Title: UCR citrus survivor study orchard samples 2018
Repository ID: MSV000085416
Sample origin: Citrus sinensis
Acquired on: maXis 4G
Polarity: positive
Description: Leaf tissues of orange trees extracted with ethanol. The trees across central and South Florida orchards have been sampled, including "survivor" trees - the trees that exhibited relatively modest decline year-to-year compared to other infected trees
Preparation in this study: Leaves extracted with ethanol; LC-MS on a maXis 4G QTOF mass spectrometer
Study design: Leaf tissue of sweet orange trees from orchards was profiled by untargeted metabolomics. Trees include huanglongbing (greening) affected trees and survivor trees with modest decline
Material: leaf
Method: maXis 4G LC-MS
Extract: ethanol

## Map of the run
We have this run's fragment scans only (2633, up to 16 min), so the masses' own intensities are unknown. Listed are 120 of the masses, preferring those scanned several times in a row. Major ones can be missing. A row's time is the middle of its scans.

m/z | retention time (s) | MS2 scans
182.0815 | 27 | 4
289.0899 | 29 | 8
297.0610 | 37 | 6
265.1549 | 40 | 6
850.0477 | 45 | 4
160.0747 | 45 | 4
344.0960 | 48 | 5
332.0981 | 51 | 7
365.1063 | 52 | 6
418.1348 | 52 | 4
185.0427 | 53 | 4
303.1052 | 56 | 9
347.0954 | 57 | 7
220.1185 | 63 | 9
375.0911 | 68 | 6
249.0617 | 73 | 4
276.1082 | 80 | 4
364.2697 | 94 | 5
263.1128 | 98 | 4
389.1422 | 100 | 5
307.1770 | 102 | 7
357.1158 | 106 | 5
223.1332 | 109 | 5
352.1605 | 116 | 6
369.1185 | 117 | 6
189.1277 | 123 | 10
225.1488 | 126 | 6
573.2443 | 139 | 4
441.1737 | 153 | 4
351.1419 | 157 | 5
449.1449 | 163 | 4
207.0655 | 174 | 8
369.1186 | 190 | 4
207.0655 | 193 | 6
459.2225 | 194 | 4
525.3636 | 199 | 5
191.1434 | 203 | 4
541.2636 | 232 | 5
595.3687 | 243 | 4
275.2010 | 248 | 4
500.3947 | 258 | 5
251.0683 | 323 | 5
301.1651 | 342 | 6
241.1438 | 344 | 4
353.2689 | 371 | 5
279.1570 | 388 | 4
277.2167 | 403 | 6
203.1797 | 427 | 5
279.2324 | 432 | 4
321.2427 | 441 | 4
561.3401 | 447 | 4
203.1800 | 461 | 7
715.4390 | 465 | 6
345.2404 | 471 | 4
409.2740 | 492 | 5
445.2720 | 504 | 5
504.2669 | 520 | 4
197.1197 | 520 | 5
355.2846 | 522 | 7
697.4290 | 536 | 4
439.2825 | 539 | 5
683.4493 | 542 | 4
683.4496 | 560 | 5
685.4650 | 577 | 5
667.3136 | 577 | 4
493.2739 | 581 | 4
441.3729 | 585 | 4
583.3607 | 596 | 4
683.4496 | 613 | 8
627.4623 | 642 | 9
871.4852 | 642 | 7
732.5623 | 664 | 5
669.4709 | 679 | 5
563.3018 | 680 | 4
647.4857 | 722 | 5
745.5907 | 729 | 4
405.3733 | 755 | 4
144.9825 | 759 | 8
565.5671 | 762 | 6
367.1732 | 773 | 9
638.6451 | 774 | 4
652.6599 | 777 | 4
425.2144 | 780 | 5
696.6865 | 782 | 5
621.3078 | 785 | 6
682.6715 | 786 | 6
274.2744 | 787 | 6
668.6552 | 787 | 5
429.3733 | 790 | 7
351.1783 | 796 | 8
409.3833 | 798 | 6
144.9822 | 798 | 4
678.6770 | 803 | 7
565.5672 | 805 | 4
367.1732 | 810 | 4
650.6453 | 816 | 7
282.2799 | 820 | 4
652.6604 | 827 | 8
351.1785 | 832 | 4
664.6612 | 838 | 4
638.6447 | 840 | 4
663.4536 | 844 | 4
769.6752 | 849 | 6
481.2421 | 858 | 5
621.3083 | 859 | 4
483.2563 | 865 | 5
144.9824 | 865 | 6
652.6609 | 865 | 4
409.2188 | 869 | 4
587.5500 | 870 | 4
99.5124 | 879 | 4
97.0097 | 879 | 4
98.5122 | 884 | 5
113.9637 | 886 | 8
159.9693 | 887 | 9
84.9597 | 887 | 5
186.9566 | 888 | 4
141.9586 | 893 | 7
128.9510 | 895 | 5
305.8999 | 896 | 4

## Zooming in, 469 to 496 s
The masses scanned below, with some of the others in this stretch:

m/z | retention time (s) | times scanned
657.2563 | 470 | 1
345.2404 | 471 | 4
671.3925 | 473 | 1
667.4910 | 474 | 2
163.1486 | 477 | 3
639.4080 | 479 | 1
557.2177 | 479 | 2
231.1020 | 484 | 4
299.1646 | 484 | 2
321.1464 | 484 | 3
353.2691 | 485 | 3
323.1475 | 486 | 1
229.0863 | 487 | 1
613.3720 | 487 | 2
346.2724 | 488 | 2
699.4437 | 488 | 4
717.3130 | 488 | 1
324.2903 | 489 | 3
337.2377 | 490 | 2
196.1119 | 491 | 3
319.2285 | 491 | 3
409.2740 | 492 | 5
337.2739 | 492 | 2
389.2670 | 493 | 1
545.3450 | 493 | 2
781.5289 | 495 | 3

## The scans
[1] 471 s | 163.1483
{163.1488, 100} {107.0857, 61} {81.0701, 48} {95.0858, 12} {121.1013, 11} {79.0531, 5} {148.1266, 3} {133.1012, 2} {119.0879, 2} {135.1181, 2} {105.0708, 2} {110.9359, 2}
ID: Ion formula C12H19+; adduct and structure open.
Peak assignments: 81.0701 C6H9+ (C6H10 lost); 95.0858 C7H11+ (C5H8 lost); 107.0857 C8H11+ (C4H8 lost); 121.1013 C9H13+ (C3H6 lost); 163.1488 precursor

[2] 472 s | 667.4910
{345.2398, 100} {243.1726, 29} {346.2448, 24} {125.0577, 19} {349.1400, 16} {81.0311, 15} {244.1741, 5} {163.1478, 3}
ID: Ion formula probably C40H68NaO6+.
Peak assignments: 81.0311 C3H6NaO+; 125.0577 C5H10NaO2+; 243.1726 C15H24NaO+; 345.2398 C20H34NaO3+

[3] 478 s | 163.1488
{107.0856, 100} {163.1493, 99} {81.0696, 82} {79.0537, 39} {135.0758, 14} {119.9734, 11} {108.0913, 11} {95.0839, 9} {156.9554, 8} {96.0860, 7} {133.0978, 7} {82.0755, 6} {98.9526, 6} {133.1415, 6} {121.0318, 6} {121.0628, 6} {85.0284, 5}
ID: Ion formula C12H19+; adduct and structure open. A better scan would help confirm this.
Peak assignments: 79.0537 C6H7+ (C6H12 lost); 81.0696 C6H9+ (C6H10 lost); 107.0856 C8H11+ (C4H8 lost); 163.1493 precursor

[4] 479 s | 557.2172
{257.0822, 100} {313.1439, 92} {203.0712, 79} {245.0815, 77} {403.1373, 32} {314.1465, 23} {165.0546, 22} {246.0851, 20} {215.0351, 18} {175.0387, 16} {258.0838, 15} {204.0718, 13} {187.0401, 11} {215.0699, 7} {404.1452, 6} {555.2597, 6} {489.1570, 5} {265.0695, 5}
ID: C33H33O8+; most likely C33H32O8 as [M+H]+. No structure assigned.
Peak assignments: 165.0546 C9H9O3+; 175.0387 C10H7O3+; 187.0401 C11H7O3+; 203.0712 C12H11O3+; 215.0699 C13H11O3+; 245.0815 C14H13O4+; 313.1439 C19H21O4+
Ranked candidates for C33H32O8 [M+H]+: C=CC(C)(C)c1c2c(c(OC3c4c(ccc5ccc(=O)oc45)OC(C)(C)C3O)c3ccc(=O)oc13)C=CC(C)(C)O2, p=18%; none of these, p=82%

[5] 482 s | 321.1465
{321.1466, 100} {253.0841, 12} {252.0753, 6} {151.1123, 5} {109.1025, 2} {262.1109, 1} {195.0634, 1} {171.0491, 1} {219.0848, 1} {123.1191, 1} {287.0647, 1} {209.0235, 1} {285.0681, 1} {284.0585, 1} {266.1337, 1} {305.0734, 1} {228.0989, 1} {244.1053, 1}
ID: C19H22NaO3+; most likely C19H22O3 as [M+Na]+. No structure assigned. A better scan would help confirm this.
Peak assignments: 151.1123 C10H15O+; 252.0753 C14H13NaO3+•; 253.0841 C14H14NaO3+ (C5H8 lost); 321.1466 precursor
Ranked candidates for C19H22O3 [M+Na]+: 3,3-bis(3-methylbut-2-enyl)chromene-2,4-dione, CC(C)=CCC1(CC=C(C)C)C(=O)Oc2ccccc2C1=O, p=10%; CC(C)=CCOc1ccc2c3c(c(=O)oc2c1C)CCCC3, p=5%; 7-(3-methylbut-1-enoxy)-8-(3-methylbut-1-enyl)chromen-2-one, CC(C)C=COc1ccc2ccc(=O)oc2c1C=CC(C)C, p=3%; none of these, p=82%

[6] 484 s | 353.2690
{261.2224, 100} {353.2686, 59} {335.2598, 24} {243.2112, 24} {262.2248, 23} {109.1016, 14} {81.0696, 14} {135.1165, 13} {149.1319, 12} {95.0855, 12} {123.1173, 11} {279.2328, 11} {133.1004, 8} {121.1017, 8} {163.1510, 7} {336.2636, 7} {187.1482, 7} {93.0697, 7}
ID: C21H37O4+; most likely C21H36O4 as [M+H]+. No structure assigned. Likely class: Fatty Acyls.
Peak assignments: 81.0696 C6H9+; 93.0697 C7H9+; 95.0855 C7H11+; 109.1016 C8H13+; 121.1017 C9H13+; 123.1173 C9H15+; 133.1004 C10H13+; 135.1165 C10H15+; 149.1319 C11H17+; 187.1482 C14H19+; 243.2112 C18H27+; 261.2224 C18H29O+ (C3H8O3 lost); 279.2328 C18H31O2+ (C3H6O2 lost); 353.2686 precursor

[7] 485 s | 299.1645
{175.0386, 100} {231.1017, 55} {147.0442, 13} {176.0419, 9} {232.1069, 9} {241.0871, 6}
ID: Comes out with scan 5, and the two masses fit one molecule, C19H22O3, as [M+Na]+ there and [M+H]+ here. The ion is then C19H23O3+.
Peak assignments: 147.0442 C9H7O2+; 175.0386 C10H7O3+; 231.1017 C14H15O3+ (C5H8 lost); 241.0871 C15H13O3+ (C4H10 lost)
Ranked candidates for C19H22O3 [M+H]+: 8-(3',3'-dimethylallyl)-7-(3',3'-dimethylallyloxy)coumarin, CC(C)=CCOc1ccc2ccc(=O)oc2c1CC=C(C)C, p=26%; 7-(3-methylbut-2-enoxy)-6-(3-methylbut-2-enyl)chromen-2-one, CC(C)=CCOc1cc2oc(=O)ccc2cc1CC=C(C)C, p=4%; none of these, p=70%

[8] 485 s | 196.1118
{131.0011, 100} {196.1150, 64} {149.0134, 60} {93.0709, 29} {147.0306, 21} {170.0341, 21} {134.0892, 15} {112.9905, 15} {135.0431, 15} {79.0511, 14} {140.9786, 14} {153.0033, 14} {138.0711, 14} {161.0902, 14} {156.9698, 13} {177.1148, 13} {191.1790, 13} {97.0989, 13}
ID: No annotation.

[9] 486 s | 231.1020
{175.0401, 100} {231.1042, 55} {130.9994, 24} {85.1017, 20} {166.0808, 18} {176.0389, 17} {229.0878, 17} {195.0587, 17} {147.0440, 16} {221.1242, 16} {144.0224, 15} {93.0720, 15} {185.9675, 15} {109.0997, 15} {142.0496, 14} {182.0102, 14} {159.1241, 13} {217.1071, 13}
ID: Ion formula probably C14H15O3+.

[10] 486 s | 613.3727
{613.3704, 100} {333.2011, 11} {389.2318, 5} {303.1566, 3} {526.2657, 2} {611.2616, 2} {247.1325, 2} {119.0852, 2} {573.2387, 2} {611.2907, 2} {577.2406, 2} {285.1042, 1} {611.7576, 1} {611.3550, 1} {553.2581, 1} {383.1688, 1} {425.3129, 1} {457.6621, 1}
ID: Ion formula probably C34H54NaO8+.

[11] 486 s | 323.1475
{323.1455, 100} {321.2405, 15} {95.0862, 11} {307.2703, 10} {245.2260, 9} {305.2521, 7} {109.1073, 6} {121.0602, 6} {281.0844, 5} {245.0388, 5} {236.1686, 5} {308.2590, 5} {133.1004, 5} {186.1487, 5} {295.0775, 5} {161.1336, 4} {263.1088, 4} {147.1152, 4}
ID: Mass differences fit C6H8O6 to 147.1152. Fragments with one fitting formula: 95.0862 C7H11+.

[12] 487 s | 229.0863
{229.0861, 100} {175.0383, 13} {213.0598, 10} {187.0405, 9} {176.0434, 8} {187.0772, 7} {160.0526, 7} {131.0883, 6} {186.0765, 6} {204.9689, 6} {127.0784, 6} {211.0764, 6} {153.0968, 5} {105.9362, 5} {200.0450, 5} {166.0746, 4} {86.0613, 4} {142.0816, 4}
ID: Ion formula C14H13O3+; adduct and structure open.

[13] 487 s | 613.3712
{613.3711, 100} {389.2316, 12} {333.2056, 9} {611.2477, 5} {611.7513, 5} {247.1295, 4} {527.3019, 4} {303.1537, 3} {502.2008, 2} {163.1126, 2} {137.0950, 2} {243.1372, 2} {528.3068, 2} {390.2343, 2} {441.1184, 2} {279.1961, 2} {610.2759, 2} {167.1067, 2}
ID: Ion formula probably C34H54NaO8+.

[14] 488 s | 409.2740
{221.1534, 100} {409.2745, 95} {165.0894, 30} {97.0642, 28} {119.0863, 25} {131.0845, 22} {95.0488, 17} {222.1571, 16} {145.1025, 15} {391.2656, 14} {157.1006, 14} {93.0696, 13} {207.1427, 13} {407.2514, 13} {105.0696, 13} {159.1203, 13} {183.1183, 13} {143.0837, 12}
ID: Ion formula probably C27H37O3+. A better scan would help confirm this.
Peak assignments: 93.0696 C7H9+; 95.0488 C6H7O+; 97.0642 C6H9O+; 105.0696 C8H9+; 119.0863 C9H11+; 157.1006 C12H13+; 221.1534 C14H21O2+; 409.2745 precursor

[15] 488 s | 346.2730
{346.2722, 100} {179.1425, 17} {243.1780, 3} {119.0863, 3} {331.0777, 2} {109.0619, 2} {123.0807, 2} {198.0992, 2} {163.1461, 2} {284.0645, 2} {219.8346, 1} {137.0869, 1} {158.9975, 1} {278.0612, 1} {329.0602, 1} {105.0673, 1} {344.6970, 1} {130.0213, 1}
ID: Fragments with one fitting formula: 123.0807 C8H11O+.

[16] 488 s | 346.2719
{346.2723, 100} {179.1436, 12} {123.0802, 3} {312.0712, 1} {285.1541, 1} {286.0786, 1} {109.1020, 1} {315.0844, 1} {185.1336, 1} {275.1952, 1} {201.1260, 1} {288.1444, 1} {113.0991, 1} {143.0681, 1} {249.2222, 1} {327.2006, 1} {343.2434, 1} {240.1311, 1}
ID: Ion formula C20H37NNaO2+; adduct and structure open. This ion alone may not settle the call.
Peak assignments: 109.1020 C8H13+; 123.0802 C8H11O+; 179.1436 C12H19O+; 185.1336 C14H17+; 201.1260 C12H18NaO+; 249.2222 C17H29O+ (C3H8NNaO lost); 346.2723 precursor

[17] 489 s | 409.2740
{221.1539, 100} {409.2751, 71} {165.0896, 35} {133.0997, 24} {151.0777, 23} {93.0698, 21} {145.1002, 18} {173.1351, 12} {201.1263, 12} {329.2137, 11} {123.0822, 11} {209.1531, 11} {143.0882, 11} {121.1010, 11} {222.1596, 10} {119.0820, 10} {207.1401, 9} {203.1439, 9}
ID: Ion formula probably C27H37O3+. A better scan would help confirm this.

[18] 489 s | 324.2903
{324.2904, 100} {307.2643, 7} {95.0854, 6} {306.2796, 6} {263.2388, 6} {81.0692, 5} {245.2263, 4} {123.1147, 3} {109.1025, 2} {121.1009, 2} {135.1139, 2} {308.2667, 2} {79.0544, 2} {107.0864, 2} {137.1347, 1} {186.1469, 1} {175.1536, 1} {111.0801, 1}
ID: C20H38NO2+; most likely C20H37NO2 as [M+H]+. No structure assigned.
Peak assignments: 79.0544 C6H7+; 81.0692 C6H9+; 95.0854 C7H11+; 107.0864 C8H11+; 111.0801 C7H11O+; 121.1009 C9H13+; 245.2263 C18H29+; 306.2796 C20H36NO+ (H2O lost); 307.2643 C20H35O2+ (NH3 lost); 324.2904 precursor

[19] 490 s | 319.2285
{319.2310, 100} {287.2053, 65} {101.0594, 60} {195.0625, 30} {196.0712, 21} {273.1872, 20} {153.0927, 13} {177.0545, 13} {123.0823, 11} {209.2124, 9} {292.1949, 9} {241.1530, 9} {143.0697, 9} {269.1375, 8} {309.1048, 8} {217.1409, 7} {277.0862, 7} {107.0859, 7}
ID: Mass differences fit C2H6O to 273.1872. Fragments with one fitting formula: 107.0859 C8H11+.

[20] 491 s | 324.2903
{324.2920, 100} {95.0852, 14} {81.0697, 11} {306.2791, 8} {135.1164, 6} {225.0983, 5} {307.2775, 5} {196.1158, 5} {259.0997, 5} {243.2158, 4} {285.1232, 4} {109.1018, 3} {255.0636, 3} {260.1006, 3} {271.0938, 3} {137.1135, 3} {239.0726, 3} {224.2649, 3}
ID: Candidate ion formulas, none certain: C20H38NO2+ 0.92. Top candidate: [M+H]+ of C20H37NO2. Under C20H38NO2+: fragment formulas: 306.2791 C20H36NO+, 135.1164 C10H15+, 109.1018 C8H13+, 95.0852 C7H11+, 81.0697 C6H9+. Mass differences fit H2O to 306.2791.

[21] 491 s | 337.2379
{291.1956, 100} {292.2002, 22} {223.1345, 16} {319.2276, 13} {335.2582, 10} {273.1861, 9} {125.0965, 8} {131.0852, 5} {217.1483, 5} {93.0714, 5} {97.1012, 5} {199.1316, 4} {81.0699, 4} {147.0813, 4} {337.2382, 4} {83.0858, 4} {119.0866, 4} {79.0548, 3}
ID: A weak lead: FA 18:4;O2 ethyl ester, C20H32O4, [M+H]+.
Peak assignments: 81.0699 C6H9+; 97.1012 C7H13+; 125.0965 C8H13O+; 131.0852 C10H11+; 273.1861 C18H25O2+; 291.1956 C18H27O3+ (C2H6O lost); 319.2276 C20H31O3+ (H2O lost); 337.2382 precursor

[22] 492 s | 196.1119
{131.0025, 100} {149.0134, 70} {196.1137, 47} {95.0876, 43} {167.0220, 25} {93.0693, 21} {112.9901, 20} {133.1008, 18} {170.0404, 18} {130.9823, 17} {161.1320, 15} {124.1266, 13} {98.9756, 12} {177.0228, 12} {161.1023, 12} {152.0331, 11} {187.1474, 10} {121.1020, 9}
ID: No confident match or formula.

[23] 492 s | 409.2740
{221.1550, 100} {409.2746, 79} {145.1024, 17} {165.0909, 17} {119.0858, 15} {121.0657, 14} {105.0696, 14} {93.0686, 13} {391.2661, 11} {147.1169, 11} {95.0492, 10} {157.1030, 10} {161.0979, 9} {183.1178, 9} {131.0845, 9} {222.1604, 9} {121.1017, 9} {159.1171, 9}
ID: Ion formula C27H37O3+; adduct and structure open.

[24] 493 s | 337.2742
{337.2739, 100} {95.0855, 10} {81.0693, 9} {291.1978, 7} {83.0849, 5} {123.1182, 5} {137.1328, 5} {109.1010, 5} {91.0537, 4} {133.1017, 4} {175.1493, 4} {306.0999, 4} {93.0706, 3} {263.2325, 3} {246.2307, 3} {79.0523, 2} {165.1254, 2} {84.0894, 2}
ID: A weak lead: MG 18:2, C21H38O4, [M+H-H2O]+.

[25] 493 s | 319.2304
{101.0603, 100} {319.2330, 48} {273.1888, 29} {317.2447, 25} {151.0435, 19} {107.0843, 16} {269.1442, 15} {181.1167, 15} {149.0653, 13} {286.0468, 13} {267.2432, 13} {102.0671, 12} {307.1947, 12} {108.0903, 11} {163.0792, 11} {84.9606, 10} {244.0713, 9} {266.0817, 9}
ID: Ion formula probably C17H35O3S+.

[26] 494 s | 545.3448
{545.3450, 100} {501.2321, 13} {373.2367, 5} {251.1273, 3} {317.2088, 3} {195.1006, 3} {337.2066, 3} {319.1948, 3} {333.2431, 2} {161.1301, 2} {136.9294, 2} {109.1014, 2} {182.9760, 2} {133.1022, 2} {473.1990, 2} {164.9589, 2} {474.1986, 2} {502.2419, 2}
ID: Ion formula probably C30H50NaO7+.

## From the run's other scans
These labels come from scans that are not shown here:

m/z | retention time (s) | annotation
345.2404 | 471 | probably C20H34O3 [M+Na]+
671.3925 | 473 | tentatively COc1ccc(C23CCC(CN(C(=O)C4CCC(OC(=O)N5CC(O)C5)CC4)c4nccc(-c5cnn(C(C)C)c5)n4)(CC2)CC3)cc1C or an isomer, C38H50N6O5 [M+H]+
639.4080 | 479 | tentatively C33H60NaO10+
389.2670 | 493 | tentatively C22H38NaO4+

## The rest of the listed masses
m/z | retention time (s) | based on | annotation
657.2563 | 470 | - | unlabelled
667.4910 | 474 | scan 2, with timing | probably [2M+Na]+ of the molecule that gives 345.2404 (C20H34O3)
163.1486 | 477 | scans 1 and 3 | C12H19+
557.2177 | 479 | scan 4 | probably C33H32O8 [M+H]+
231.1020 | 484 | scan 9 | tentatively C14H15O3+
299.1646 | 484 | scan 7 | probably C19H22O3 [M+H]+
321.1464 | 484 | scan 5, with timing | probably [M+Na]+ of the molecule that gives 299.1646 (C19H22O3)
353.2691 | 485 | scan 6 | probably C21H36O4 [M+H]+
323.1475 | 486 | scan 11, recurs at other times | unlabelled (perhaps background, or a peak's tail)
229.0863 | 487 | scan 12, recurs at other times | probably C14H13O3+ (perhaps background, or a peak's tail)
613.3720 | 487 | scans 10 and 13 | tentatively C34H54NaO8+
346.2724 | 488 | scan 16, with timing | probably [M+Na]+ of the molecule that gives 324.2903 (C20H37NO2)
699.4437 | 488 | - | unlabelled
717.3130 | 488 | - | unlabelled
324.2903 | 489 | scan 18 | probably C20H37NO2 [M+H]+
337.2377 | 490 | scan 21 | tentatively FA 18:4;O2 ethyl ester, C20H32O4 [M+H]+
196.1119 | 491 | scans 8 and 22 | unlabelled
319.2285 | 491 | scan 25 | tentatively C17H35O3S+
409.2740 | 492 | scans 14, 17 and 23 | tentatively C27H37O3+
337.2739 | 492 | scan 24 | tentatively MG 18:2, C21H38O4 [M+H-H2O]+
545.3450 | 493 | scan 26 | tentatively C30H50NaO7+
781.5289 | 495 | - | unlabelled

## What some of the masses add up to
- At 471 s, 2 masses probably come from one molecule, C20H34O3: 345.2404 [M+Na]+ and 667.4910 [2M+Na]+.
- At 484 s, 2 masses probably come from one molecule, C19H22O3: 299.1646 [M+H]+ and 321.1464 [M+Na]+.
- At 489 s, 2 masses probably come from one molecule, C20H37NO2: 324.2903 [M+H]+ and 346.2724 [M+Na]+.